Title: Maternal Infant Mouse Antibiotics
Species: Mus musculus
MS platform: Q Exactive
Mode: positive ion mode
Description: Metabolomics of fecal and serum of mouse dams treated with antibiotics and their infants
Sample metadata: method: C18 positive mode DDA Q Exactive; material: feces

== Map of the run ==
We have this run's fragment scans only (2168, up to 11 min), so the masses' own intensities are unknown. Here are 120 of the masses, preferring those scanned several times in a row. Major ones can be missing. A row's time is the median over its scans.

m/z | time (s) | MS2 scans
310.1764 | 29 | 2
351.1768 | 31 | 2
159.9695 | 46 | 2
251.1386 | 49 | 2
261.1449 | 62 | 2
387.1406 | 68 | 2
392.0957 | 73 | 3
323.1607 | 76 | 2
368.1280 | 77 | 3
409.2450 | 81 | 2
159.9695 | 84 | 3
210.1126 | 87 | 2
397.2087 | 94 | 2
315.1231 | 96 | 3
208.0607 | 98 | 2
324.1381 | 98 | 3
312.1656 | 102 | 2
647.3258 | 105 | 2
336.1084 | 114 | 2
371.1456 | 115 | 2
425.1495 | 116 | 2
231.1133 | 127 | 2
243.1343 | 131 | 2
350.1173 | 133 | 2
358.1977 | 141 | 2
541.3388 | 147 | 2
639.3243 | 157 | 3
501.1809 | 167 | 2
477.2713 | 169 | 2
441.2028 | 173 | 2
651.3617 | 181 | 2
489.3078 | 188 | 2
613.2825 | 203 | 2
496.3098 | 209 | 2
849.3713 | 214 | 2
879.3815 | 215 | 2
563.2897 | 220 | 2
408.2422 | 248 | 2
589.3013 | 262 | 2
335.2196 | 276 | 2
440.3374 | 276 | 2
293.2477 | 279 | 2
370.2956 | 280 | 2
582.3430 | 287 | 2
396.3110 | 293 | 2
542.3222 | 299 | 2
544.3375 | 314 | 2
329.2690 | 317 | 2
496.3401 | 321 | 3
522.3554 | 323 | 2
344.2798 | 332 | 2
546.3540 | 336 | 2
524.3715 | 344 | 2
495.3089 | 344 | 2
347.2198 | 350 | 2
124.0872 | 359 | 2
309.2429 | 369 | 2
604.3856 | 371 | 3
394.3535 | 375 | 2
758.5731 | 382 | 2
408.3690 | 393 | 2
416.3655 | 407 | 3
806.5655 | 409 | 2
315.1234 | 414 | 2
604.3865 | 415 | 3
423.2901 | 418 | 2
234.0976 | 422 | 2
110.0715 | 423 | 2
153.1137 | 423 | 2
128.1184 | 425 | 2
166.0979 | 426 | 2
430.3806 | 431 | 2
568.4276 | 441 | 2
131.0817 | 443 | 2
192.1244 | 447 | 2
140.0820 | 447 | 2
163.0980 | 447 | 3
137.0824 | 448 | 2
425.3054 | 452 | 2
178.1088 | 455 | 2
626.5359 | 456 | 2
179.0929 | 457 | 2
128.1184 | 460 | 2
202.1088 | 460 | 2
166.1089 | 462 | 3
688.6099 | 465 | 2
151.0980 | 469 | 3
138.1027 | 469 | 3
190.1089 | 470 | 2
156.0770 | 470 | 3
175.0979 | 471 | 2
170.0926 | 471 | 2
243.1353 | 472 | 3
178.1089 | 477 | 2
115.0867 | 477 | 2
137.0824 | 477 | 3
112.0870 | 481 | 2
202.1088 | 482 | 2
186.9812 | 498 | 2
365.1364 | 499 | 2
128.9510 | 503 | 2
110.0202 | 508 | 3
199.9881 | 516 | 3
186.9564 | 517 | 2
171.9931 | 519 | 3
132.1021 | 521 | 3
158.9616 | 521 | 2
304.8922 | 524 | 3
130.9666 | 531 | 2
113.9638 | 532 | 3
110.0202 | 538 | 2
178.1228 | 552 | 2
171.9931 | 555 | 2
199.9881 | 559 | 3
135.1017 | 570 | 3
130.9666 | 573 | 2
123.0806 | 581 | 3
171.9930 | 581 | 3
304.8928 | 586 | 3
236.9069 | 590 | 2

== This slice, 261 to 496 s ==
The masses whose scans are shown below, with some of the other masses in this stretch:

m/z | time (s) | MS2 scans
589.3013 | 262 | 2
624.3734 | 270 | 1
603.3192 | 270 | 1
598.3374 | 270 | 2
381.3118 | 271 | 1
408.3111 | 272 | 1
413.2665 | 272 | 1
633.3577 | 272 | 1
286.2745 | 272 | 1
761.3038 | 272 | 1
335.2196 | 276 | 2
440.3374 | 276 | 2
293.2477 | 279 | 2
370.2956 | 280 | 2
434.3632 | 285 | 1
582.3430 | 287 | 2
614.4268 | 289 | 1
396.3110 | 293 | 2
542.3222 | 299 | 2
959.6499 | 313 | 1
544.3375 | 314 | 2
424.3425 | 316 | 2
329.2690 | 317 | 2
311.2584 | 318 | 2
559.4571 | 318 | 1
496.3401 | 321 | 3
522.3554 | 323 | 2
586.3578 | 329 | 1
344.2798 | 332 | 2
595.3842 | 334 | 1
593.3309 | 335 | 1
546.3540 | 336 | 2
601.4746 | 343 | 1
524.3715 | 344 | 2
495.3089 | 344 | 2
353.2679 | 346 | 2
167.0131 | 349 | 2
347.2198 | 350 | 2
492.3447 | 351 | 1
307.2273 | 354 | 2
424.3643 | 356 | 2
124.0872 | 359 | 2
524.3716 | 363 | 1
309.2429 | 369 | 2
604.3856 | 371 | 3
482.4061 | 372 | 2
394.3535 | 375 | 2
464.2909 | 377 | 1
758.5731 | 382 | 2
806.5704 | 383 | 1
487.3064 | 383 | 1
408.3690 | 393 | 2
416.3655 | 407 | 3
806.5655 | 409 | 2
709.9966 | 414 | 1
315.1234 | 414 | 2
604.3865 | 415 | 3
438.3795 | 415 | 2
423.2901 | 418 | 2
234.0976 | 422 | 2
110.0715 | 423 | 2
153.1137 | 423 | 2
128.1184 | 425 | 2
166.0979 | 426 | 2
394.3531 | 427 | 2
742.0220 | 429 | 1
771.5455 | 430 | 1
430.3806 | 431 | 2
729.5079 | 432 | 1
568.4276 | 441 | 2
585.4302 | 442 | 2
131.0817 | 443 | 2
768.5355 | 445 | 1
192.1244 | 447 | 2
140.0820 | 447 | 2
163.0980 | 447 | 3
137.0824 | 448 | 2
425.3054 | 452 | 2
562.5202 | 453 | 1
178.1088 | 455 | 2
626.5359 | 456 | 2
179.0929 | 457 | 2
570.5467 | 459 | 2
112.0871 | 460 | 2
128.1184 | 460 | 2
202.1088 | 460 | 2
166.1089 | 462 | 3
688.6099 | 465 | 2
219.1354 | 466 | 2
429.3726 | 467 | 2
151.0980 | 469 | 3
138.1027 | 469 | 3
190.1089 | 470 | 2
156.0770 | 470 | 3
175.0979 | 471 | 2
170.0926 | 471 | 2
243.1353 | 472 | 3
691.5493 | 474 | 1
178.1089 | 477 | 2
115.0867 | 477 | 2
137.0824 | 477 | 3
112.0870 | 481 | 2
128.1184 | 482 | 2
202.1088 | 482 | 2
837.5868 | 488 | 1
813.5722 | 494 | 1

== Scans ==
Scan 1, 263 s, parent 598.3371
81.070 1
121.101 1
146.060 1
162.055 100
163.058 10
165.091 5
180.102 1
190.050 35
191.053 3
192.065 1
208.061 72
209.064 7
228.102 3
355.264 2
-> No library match. No formula scored well. Fragments with one fitting formula: 165.091 C10H13O2+.

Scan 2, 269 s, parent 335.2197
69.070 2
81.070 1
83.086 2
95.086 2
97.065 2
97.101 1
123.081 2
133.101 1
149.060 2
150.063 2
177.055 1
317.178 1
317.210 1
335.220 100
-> A weak lead: FA 18:2;O2, C18H32O4, [M+Na]+.
Fragment ions:
- 69.070 C5H9+
- 81.070 C6H9+
- 83.086 C6H11+
- 95.086 C7H11+
- 97.065 C6H9O+
- 97.101 C7H13+
- 123.081 C8H11O+
- 133.101 C10H13+
- 149.060 C9H9O2+
- 317.210 C18H30NaO3+ (loss of H2O)
- 335.220 C18H32NaO4+ precursor

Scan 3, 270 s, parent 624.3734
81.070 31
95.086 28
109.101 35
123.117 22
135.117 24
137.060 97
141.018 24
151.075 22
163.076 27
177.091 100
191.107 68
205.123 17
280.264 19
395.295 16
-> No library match. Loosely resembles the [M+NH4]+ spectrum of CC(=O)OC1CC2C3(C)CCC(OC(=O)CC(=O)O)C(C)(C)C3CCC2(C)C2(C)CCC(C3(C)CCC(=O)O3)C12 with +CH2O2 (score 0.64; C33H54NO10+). Tentative formulas, best first: C33H54NO10+, score 0.20. Fragments with one fitting formula: 141.018 C6H5O4+, 137.060 C8H9O2+, 135.117 C10H15+, 123.117 C9H15+, 109.101 C8H13+, 95.086 C7H11+, 81.070 C6H9+.

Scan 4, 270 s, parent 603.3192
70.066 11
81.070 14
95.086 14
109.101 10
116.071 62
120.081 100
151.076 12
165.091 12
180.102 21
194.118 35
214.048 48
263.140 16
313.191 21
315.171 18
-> Ion formula probably C34H43N4O6+. This spectrum alone may not be enough to confirm it.
Fragment ions:
- 70.066 C4H8N+
- 81.070 C6H9+
- 95.086 C7H11+
- 109.101 C8H13+
- 116.071 C5H10NO2+
- 120.081 C8H10N+
- 151.076 C9H11O2+
- 165.091 C10H13O2+
- 180.102 C10H14NO2+
- 194.118 C11H16NO2+
- 263.140 C14H19N2O3+
- 313.191 C19H25N2O2+
- 315.171 C18H23N2O3+

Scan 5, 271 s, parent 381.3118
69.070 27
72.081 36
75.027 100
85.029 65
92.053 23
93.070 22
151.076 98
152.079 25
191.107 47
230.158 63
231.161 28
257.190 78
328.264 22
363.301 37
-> Ion formula probably C22H41N2O3+.
Fragment ions:
- 69.070 C5H9+
- 72.081 C4H10N+
- 85.029 C4H5O2+
- 93.070 C7H9+
- 151.076 C9H11O2+
- 191.107 C12H15O2+
- 328.264 C22H34NO+ (loss of 2 H2O + NH3)
- 363.301 C22H39N2O2+ (loss of H2O)

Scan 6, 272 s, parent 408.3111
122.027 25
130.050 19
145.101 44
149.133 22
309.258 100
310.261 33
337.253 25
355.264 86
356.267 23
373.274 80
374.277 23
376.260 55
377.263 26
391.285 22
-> [M+NH4]+ of C24H38O4. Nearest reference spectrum 12-Ketolithocholic acid, CC(CCC(=O)O)C1CCC2C3CCC4CC(O)CCC4(C)C3CC(=O)C12C; the fit is partial, so an isomer is as likely. Compound class: Lipids and lipid-like molecules / Steroids and steroid derivatives.
Fragment ions:
- 145.101 C11H13+
- 149.133 C11H17+
- 309.258 C23H33+
- 337.253 C24H33O+
- 355.264 C24H35O2+ (loss of 2 H2O + NH3)
- 373.274 C24H37O3+ (loss of H2O + NH3)
- 391.285 C24H39O4+ (loss of NH3)

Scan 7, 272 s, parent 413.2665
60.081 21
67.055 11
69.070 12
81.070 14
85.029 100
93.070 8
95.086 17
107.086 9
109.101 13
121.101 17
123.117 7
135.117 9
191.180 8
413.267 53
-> Comes out with scan 6, and the two masses fit one molecule, C24H38O4, as [M+NH4]+ there and [M+Na]+ here. The ion is then C24H38NaO4+.
Chance of each structure for C24H38O4 [M+Na]+:
- 3a,7k-chenodeoxy-cholic-acid, CC(CCC(=O)O)C1CCC2C3C(=O)CC4CC(O)CCC4(C)C3CCC12C 8%
- 12alpha-hydroxy-3-oxo-5beta-cholan-24-oate, CC(CCC(=O)O)C1CCC2C3CCC4CC(=O)CCC4(C)C3CC(O)C12C 4%
- none of these 88%
Fragment ions:
- 67.055 C5H7+
- 69.070 C5H9+
- 81.070 C6H9+
- 85.029 C4H5O2+
- 93.070 C7H9+
- 95.086 C7H11+
- 107.086 C8H11+
- 109.101 C8H13+
- 121.101 C9H13+
- 123.117 C9H15+
- 135.117 C10H15+
- 191.180 C14H23+
- 413.267 C24H38NaO4+ precursor

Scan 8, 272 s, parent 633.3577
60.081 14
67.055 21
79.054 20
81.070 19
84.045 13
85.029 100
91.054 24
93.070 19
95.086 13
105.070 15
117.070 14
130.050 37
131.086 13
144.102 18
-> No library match. Tentative formulas, best first: C34H53N2O7S+, score 0.53. If C34H53N2O7S+: peaks explained: 144.102 C7H14NO2+, 131.086 C10H11+, 130.050 C5H8NO3+, 117.070 C9H9+, 105.070 C8H9+, 95.086 C7H11+, 93.070 C7H9+, 91.054 C7H7+, 85.029 C4H5O2+, 84.045 C4H6NO+, 81.070 C6H9+, 79.054 C6H7+, 67.055 C5H7+, 60.081 C3H10N+.

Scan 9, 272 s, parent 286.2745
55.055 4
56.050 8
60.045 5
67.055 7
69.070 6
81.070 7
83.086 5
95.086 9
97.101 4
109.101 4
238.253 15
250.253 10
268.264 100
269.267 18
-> Ion C17H36NO2+, likely [M+H]+ of C17H35NO2; structure open. Class: Organooxygen compounds.
Fragment ions:
- 55.055 C4H7+
- 56.050 C3H6N+
- 60.045 C2H6NO+
- 67.055 C5H7+
- 69.070 C5H9+
- 81.070 C6H9+
- 83.086 C6H11+
- 95.086 C7H11+
- 97.101 C7H13+ (loss of C10H23NO2)
- 109.101 C8H13+
- 238.253 C16H32N+ (loss of CH4O2)
- 250.253 C17H32N+ (loss of 2 H2O)
- 268.264 C17H34NO+ (loss of H2O)

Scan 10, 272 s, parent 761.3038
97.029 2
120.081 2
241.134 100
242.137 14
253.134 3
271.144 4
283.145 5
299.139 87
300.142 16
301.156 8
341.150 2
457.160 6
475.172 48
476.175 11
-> Ion C39H45N4O12+, likely [M+H]+ of C39H44N4O12; structure open.
Chance of each structure for C39H44N4O12 [M+H]+:
- Bilirubin glucuronide, C=CC1=C(C)C(=Cc2[nH]c(Cc3[nH]c(C=C4NC(=O)C(C)=C4C=C)c(C)c3CCC(=O)O)c(CCC(=O)OC3OC(C(=O)O)C(O)C(O)C3O)c2C)NC1=O 25%
- mono(glucosyluronic acid)bilirubin, C=CC1=C(C)C(=Cc2[nH]c(Cc3[nH]c(C=C4NC(=O)C(C)=C4C=C)c(C)c3CCC(=O)OC3OC(C(=O)O)C(O)C(O)C3O)c(CCC(=O)O)c2C)NC1=O 21%
- C=CC1=C(C)C(=Cc2[nH]c(Cc3[nH]c(C=C4NC(=O)C(C)=C4C=C)c(C)c3CCC(=O)O)c(CCC(=O)OC3C(O)OC(C(=O)O)C(O)C3O)c2C)NC1=O 6%
- none of these 48%
Fragment ions:
- 241.134 C15H17N2O+
- 283.145 C17H19N2O2+
- 299.139 C17H19N2O3+
- 301.156 C17H21N2O3+
- 457.160 C23H25N2O8+
- 475.172 C23H27N2O9+

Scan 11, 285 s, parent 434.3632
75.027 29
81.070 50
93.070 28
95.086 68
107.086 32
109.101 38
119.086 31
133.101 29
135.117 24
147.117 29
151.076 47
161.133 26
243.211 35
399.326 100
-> The ion is C27H48NO3+.
Fragment ions:
- 81.070 C6H9+
- 93.070 C7H9+
- 95.086 C7H11+
- 107.086 C8H11+
- 109.101 C8H13+
- 119.086 C9H11+
- 133.101 C10H13+
- 135.117 C10H15+
- 147.117 C11H15+
- 151.076 C9H11O2+
- 161.133 C12H17+
- 243.211 C18H27+ (loss of C9H21NO3)
- 399.326 C27H43O2+ (loss of H2O + NH3)

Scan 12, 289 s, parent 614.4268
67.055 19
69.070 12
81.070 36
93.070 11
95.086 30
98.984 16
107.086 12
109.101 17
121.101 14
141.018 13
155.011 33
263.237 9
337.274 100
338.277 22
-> Ion formula probably C33H60NO9+.
Fragment ions:
- 67.055 C5H7+
- 69.070 C5H9+
- 81.070 C6H9+
- 93.070 C7H9+
- 95.086 C7H11+
- 107.086 C8H11+
- 109.101 C8H13+
- 121.101 C9H13+
- 141.018 C6H5O4+
- 263.237 C18H31O+
- 337.274 C21H37O3+

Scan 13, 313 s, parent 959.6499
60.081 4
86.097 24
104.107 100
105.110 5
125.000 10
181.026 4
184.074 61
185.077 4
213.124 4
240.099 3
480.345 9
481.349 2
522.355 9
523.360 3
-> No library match. No formula scored well. Fragments with one fitting formula: 104.107 C5H14NO+, 86.097 C5H12N+. Possible markers: 104.107 (choline).

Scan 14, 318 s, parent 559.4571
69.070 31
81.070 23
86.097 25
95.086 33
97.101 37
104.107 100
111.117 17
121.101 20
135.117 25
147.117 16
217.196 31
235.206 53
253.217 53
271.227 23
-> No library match. No formula scored well. Fragments with one fitting formula: 147.117 C11H15+, 135.117 C10H15+, 121.101 C9H13+, 111.117 C8H15+, 104.107 C5H14NO+, 97.101 C7H13+, 95.086 C7H11+, 86.097 C5H12N+, 81.070 C6H9+, 69.070 C5H9+. Possible markers: 104.107 (choline).

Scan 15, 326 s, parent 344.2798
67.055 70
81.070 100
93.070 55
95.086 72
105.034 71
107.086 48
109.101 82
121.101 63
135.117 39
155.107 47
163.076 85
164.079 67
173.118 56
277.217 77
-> The ion is C19H38NO4+.
Fragment ions:
- 67.055 C5H7+
- 81.070 C6H9+
- 93.070 C7H9+
- 95.086 C7H11+
- 105.034 C7H5O+
- 107.086 C8H11+
- 109.101 C8H13+
- 121.101 C9H13+
- 135.117 C10H15+
- 155.107 C9H15O2+ (loss of C10H23NO2)
- 163.076 C10H11O2+
- 173.118 C9H17O3+ (loss of C10H21NO)
- 277.217 C18H29O2+

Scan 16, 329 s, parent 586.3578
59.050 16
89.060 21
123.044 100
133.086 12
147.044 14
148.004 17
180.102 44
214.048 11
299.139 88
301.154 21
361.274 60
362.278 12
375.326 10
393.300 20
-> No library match. No formula scored well. Fragments with one fitting formula: 133.086 C6H13O3+, 123.044 C7H7O2+, 89.060 C4H9O2+, 59.050 C3H7O+. Possible markers: 89.060 (polyethylene glycol unit).

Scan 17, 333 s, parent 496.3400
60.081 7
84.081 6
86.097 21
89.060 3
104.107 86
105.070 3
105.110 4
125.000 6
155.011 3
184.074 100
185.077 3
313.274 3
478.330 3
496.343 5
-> [M+H]+ of LPC 16:0, C24H50NO7P (rule-based lipid annotation).
Fragment ions:
- 60.081 C3H10N+
- 84.081 C5H10N+
- 86.097 C5H12N+
- 104.107 C5H14NO+
- 125.000 C2H6O4P+
- 184.074 C5H15NO4P+
- 496.343 C24H51NO7P+ precursor

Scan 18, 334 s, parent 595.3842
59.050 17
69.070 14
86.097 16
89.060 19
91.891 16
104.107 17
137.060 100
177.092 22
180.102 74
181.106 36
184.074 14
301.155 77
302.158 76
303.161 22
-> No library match. No formula scored well. Fragments with one fitting formula: 137.060 C8H9O2+, 104.107 C5H14NO+, 89.060 C4H9O2+, 86.097 C5H12N+, 69.070 C5H9+, 59.050 C3H7O+. Possible markers: 104.107 (choline), 89.060 (polyethylene glycol unit).

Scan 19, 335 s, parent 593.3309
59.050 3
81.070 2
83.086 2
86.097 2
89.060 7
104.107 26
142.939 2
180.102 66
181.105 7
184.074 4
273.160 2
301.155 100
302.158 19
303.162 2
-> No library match. No formula scored well. Fragments with one fitting formula: 104.107 C5H14NO+, 89.060 C4H9O2+. Possible markers: 104.107 (choline).

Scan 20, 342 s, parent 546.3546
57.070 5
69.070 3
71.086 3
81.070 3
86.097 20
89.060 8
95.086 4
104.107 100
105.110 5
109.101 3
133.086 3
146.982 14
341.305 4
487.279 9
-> Lipid LPC 18:0 (C26H54NO7P, [M+Na]+), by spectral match. (lysophosphatidylcholine).
Fragment ions:
- 57.070 C4H9+
- 71.086 C5H11+
- 81.070 C6H9+
- 86.097 C5H12N+
- 95.086 C7H11+
- 104.107 C5H14NO+
- 109.101 C8H13+
- 146.982 C2H5NaO4P+
- 341.305 C21H41O3+
- 487.279 C23H45NaO7P+ (loss of C3H9N)

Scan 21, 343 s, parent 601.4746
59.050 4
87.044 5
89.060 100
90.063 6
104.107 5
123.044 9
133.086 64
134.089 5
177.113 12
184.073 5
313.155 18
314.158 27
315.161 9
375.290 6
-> Tentatively Polidocanol, CCCCCCCCCCCCOCCOCCOCCOCCOCCOCCOCCOCCOCCO or a related isomer (C30H62O10, [M+NH4]+). The selected precursor is its M+1 isotope peak.

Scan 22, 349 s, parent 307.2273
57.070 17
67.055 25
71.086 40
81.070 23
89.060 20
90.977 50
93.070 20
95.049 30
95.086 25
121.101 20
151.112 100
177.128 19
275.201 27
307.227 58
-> The ion is C19H31O3+.
Fragment ions:
- 57.070 C4H9+
- 67.055 C5H7+
- 71.086 C5H11+
- 81.070 C6H9+
- 93.070 C7H9+
- 95.049 C6H7O+
- 95.086 C7H11+
- 121.101 C9H13+ (loss of C10H18O3)
- 151.112 C10H15O+ (loss of C9H16O2)
- 177.128 C12H17O+ (loss of C7H14O2)
- 275.201 C18H27O2+ (loss of CH4O)
- 307.227 C19H31O3+ precursor

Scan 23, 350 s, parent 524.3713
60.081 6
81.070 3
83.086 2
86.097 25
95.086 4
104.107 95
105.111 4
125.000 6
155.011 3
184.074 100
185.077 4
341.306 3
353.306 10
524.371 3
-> Level 3: LPC 18:0 | C26H54NO7P | [M+H]+.
Fragment ions:
- 60.081 C3H10N+
- 86.097 C5H12N+
- 104.107 C5H14NO+
- 125.000 C2H6O4P+
- 184.074 C5H15NO4P+
- 353.306 C22H41O3+
- 524.371 C26H55NO7P+ precursor

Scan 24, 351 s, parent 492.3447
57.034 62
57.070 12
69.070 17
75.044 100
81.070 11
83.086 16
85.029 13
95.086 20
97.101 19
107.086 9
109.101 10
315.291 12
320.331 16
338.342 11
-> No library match. Tentative formulas, best first: C25H51NO6P+, score 0.33. Fragments with one fitting formula: 109.101 C8H13+, 107.086 C8H11+, 97.101 C7H13+, 95.086 C7H11+, 85.029 C4H5O2+, 83.086 C6H11+, 81.070 C6H9+, 75.044 C3H7O2+, 69.070 C5H9+, 57.034 C3H5O+.

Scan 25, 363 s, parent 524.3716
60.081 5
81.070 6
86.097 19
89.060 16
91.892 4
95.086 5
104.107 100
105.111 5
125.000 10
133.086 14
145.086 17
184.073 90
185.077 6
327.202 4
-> Level 3: LPC 18:0 | C26H54NO7P | [M+H]+.
Fragment ions:
- 60.081 C3H10N+
- 81.070 C6H9+
- 86.097 C5H12N+
- 95.086 C7H11+
- 104.107 C5H14NO+
- 125.000 C2H6O4P+
- 145.086 C7H13O3+
- 184.073 C5H15NO4P+

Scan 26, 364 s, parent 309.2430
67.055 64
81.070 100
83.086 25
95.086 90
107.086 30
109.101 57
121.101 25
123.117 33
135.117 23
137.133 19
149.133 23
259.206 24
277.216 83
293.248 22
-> The ion is C19H33O3+.
Fragment ions:
- 67.055 C5H7+
- 81.070 C6H9+
- 83.086 C6H11+
- 95.086 C7H11+
- 107.086 C8H11+
- 109.101 C8H13+
- 121.101 C9H13+ (loss of C10H20O3)
- 123.117 C9H15+ (loss of C10H18O3)
- 135.117 C10H15+ (loss of C9H18O3)
- 137.133 C10H17+ (loss of C9H16O3)
- 149.133 C11H17+ (loss of C8H16O3)
- 259.206 C18H27O+
- 277.216 C18H29O2+ (loss of CH4O)

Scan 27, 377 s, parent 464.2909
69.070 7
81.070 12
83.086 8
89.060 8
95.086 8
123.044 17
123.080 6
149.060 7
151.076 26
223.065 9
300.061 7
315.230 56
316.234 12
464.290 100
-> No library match. No formula scored well. Fragments with one fitting formula: 151.076 C9H11O2+, 123.080 C8H11O+, 123.044 C7H7O2+, 95.086 C7H11+, 89.060 C4H9O2+, 83.086 C6H11+, 81.070 C6H9+, 69.070 C5H9+.

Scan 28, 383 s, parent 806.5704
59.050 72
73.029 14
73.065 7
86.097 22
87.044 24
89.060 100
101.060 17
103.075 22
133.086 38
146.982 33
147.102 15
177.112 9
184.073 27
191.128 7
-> Probably PC 38:6, C46H80NO8P, as [M+H]+. This scan alone may not settle the call.
Fragment ions:
- 59.050 C3H7O+
- 73.029 C3H5O2+
- 73.065 C4H9O+
- 86.097 C5H12N+
- 87.044 C4H7O2+
- 101.060 C5H9O2+
- 103.075 C5H11O2+
- 147.102 C7H15O3+
- 184.073 C5H15NO4P+
- 191.128 C9H19O4+

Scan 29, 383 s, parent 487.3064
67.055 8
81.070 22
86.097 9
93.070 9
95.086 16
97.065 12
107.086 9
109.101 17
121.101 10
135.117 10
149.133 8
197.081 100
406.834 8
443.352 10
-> Ion formula probably C29H43O6+.
Fragment ions:
- 67.055 C5H7+
- 81.070 C6H9+
- 93.070 C7H9+
- 95.086 C7H11+
- 97.065 C6H9O+
- 107.086 C8H11+
- 109.101 C8H13+
- 121.101 C9H13+
- 135.117 C10H15+
- 149.133 C11H17+
- 197.081 C10H13O4+

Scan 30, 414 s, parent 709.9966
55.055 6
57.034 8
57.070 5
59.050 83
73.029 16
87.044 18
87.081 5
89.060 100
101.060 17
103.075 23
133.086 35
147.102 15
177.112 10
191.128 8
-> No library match. No formula scored well. Fragments with one fitting formula: 147.102 C7H15O3+, 133.086 C6H13O3+, 103.075 C5H11O2+, 101.060 C5H9O2+, 89.060 C4H9O2+, 87.081 C5H11O+, 87.044 C4H7O2+, 73.029 C3H5O2+, 59.050 C3H7O+, 57.070 C4H9+, 57.034 C3H5O+. Possible markers: 133.086 (polyethylene glycol unit), 89.060 (polyethylene glycol unit).

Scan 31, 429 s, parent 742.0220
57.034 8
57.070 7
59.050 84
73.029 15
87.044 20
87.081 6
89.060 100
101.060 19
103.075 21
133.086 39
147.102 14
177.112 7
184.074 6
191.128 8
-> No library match. No formula scored well. Fragments with one fitting formula: 147.102 C7H15O3+, 133.086 C6H13O3+, 103.075 C5H11O2+, 101.060 C5H9O2+, 89.060 C4H9O2+, 87.081 C5H11O+, 87.044 C4H7O2+, 73.029 C3H5O2+, 59.050 C3H7O+, 57.070 C4H9+, 57.034 C3H5O+. Possible markers: 133.086 (polyethylene glycol unit), 89.060 (polyethylene glycol unit).

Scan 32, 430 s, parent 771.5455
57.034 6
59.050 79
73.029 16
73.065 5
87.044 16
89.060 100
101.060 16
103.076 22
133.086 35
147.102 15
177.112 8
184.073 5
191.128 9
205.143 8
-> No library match. No formula scored well. Fragments with one fitting formula: 147.102 C7H15O3+, 133.086 C6H13O3+, 103.076 C5H11O2+, 101.060 C5H9O2+, 89.060 C4H9O2+, 87.044 C4H7O2+, 73.065 C4H9O+, 73.029 C3H5O2+, 59.050 C3H7O+, 57.034 C3H5O+. Possible markers: 133.086 (polyethylene glycol unit), 89.060 (polyethylene glycol unit).

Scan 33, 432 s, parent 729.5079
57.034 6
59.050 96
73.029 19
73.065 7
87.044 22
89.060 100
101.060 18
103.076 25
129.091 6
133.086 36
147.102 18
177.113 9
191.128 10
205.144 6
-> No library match. Tentative formulas, best first: C40H74O9P+, score 0.62. The first would be C40H73O9P as [M+H]+. If C40H74O9P+: peaks explained: 205.144 C10H21O4+, 191.128 C9H19O4+, 147.102 C7H15O3+, 129.091 C7H13O2+, 103.076 C5H11O2+, 101.060 C5H9O2+, 87.044 C4H7O2+, 73.065 C4H9O+, 73.029 C3H5O2+, 59.050 C3H7O+, 57.034 C3H5O+.

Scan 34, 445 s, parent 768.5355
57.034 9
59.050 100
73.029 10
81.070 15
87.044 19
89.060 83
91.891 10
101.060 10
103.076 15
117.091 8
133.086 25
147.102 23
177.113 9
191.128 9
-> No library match. No formula scored well. Fragments with one fitting formula: 147.102 C7H15O3+, 133.086 C6H13O3+, 117.091 C6H13O2+, 103.076 C5H11O2+, 101.060 C5H9O2+, 89.060 C4H9O2+, 87.044 C4H7O2+, 81.070 C6H9+, 73.029 C3H5O2+, 59.050 C3H7O+. Possible markers: 133.086 (polyethylene glycol unit), 89.060 (polyethylene glycol unit).

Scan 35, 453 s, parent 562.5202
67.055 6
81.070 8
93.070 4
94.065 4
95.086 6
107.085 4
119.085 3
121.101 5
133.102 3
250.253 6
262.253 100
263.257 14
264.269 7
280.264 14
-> A weak lead: Cer 36:3;O2, C36H67NO3, [M+H]+.
Fragment ions:
- 67.055 C5H7+
- 81.070 C6H9+
- 94.065 C6H8N+
- 95.086 C7H11+
- 121.101 C9H13+
- 250.253 C17H32N+
- 262.253 C18H32N+
- 264.269 C18H34N+
- 280.264 C18H34NO+

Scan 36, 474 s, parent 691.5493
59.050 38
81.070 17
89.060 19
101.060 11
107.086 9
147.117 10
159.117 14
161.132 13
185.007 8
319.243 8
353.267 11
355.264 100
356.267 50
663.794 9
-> Ion C40H76NaO7+, likely [M+Na]+ of C40H76O7; structure open. Another ion of the same compound would help confirm this.
Fragment ions:
- 59.050 C3H7O+
- 81.070 C6H9+
- 101.060 C5H9O2+
- 107.086 C8H11+
- 147.117 C11H15+
- 159.117 C12H15+
- 161.132 C12H17+
- 319.243 C24H31+
- 353.267 C19H38NaO4+
- 355.264 C24H35O2+

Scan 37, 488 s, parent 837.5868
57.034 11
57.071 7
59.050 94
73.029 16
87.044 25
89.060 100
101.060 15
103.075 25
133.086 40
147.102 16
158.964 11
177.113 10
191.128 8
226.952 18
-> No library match. No formula scored well. Fragments with one fitting formula: 147.102 C7H15O3+, 133.086 C6H13O3+, 103.075 C5H11O2+, 101.060 C5H9O2+, 89.060 C4H9O2+, 87.044 C4H7O2+, 73.029 C3H5O2+, 59.050 C3H7O+, 57.034 C3H5O+. Possible markers: 133.086 (polyethylene glycol unit), 89.060 (polyethylene glycol unit).

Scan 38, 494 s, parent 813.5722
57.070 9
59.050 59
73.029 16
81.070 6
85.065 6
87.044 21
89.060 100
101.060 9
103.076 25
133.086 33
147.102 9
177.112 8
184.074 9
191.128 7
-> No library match. No formula scored well. Fragments with one fitting formula: 147.102 C7H15O3+, 133.086 C6H13O3+, 103.076 C5H11O2+, 101.060 C5H9O2+, 89.060 C4H9O2+, 87.044 C4H7O2+, 85.065 C5H9O+, 81.070 C6H9+, 73.029 C3H5O2+, 59.050 C3H7O+, 57.070 C4H9+. Possible markers: 133.086 (polyethylene glycol unit), 89.060 (polyethylene glycol unit).

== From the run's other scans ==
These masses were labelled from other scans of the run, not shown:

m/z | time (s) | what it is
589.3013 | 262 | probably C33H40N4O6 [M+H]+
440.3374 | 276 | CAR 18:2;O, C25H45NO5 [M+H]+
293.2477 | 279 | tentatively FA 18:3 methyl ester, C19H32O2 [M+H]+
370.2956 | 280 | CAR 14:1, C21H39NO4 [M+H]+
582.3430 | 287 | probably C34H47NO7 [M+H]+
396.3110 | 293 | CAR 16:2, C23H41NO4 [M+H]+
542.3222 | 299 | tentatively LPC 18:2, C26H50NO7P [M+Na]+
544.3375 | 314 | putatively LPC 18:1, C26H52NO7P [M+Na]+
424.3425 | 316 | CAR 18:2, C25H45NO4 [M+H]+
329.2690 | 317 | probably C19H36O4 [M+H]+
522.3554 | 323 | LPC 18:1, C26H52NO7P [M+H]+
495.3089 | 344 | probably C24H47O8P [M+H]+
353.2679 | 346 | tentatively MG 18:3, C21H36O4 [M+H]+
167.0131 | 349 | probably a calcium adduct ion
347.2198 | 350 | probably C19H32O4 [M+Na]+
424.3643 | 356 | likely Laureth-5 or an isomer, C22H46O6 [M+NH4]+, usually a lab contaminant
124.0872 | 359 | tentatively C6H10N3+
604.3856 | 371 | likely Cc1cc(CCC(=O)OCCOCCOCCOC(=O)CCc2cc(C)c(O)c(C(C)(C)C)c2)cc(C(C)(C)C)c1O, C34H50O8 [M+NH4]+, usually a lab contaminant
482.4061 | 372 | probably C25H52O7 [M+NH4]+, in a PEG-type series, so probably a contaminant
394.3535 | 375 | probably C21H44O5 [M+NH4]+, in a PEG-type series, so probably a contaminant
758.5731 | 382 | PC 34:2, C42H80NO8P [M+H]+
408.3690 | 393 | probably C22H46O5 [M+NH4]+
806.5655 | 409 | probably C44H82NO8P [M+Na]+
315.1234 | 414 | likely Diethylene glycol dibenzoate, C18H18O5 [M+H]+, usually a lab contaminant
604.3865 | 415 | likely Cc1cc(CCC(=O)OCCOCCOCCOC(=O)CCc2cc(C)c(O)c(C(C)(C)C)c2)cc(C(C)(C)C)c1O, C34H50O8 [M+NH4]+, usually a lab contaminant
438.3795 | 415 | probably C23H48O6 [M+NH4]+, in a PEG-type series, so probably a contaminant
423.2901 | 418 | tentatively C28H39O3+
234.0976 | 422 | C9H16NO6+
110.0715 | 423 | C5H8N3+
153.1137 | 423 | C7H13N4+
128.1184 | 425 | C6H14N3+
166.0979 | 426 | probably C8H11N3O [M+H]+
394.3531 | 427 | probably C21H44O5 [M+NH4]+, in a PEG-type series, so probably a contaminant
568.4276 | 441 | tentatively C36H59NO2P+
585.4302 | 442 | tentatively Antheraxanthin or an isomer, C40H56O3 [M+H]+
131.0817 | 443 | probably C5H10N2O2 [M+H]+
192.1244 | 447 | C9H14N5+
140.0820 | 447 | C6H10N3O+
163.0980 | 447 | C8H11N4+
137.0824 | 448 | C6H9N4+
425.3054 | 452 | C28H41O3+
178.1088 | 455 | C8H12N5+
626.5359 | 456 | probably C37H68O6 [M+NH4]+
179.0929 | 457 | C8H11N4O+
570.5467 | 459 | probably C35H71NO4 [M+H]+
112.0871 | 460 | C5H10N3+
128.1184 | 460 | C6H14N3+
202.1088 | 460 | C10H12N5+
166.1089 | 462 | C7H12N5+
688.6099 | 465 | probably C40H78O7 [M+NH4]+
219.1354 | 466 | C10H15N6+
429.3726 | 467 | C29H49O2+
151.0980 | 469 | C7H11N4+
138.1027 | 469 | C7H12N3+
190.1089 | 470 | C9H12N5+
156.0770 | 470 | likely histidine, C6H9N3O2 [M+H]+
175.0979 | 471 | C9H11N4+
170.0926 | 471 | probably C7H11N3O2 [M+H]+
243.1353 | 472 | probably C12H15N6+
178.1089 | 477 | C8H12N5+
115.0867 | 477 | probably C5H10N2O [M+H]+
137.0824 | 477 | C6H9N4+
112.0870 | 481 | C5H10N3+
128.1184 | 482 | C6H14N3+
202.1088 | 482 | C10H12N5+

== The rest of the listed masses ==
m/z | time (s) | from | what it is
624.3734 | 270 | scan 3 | not assigned
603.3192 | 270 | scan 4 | tentatively C34H43N4O6+
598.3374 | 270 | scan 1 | not assigned
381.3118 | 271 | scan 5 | tentatively C22H41N2O3+
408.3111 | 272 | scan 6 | tentatively 12-Ketolithocholic acid or an isomer, C24H38O4 [M+NH4]+
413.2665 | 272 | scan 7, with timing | probably [M+Na]+ of the molecule that gives 408.3111 (tentatively 12-Ketolithocholic acid or an isomer)
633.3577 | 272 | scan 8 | not assigned
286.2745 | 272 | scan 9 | probably C17H35NO2 [M+H]+
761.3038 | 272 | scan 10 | probably C39H44N4O12 [M+H]+
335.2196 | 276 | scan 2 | tentatively FA 18:2;O2, C18H32O4 [M+Na]+
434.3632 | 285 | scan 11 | C27H48NO3+
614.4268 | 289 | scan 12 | tentatively C33H60NO9+
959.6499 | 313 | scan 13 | not assigned
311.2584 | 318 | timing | probably [M+H-H2O]+ of the molecule that gives 329.2690 (C19H36O4)
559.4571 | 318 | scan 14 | not assigned
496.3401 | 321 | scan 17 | LPC 16:0, C24H50NO7P [M+H]+
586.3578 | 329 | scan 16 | not assigned
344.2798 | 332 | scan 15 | C19H38NO4+
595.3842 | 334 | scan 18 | not assigned
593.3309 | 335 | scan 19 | not assigned
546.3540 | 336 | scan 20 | putatively LPC 18:0, C26H54NO7P [M+Na]+
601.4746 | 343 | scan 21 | perhaps an isotope peak of C30H66NO10+
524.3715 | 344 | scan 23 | LPC 18:0, C26H54NO7P [M+H]+
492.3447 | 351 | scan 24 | not assigned
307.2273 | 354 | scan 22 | C19H31O3+
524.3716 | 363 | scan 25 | LPC 18:0, C26H54NO7P [M+H]+
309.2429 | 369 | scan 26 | C19H33O3+
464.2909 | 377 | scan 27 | not assigned
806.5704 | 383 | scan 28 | likely PC 38:6, C46H80NO8P [M+H]+
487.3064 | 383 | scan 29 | tentatively C29H43O6+
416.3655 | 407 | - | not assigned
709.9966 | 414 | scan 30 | not assigned
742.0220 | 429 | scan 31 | not assigned
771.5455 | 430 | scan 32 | not assigned
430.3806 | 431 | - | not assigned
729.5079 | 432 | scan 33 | not assigned
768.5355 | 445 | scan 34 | not assigned
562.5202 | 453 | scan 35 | tentatively Cer 36:3;O2, C36H67NO3 [M+H]+
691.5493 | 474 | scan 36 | probably C40H76O7 [M+Na]+
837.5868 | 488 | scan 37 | not assigned
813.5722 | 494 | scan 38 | not assigned

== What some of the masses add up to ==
- At 272 s, 2 masses probably come from one molecule, tentatively 12-Ketolithocholic acid or an isomer (C24H38O4): 408.3111 [M+NH4]+ and 413.2665 [M+Na]+.
- At 317 s, 2 masses probably come from one molecule, C19H36O4: 329.2690 [M+H]+ and 311.2584 [M+H-H2O]+.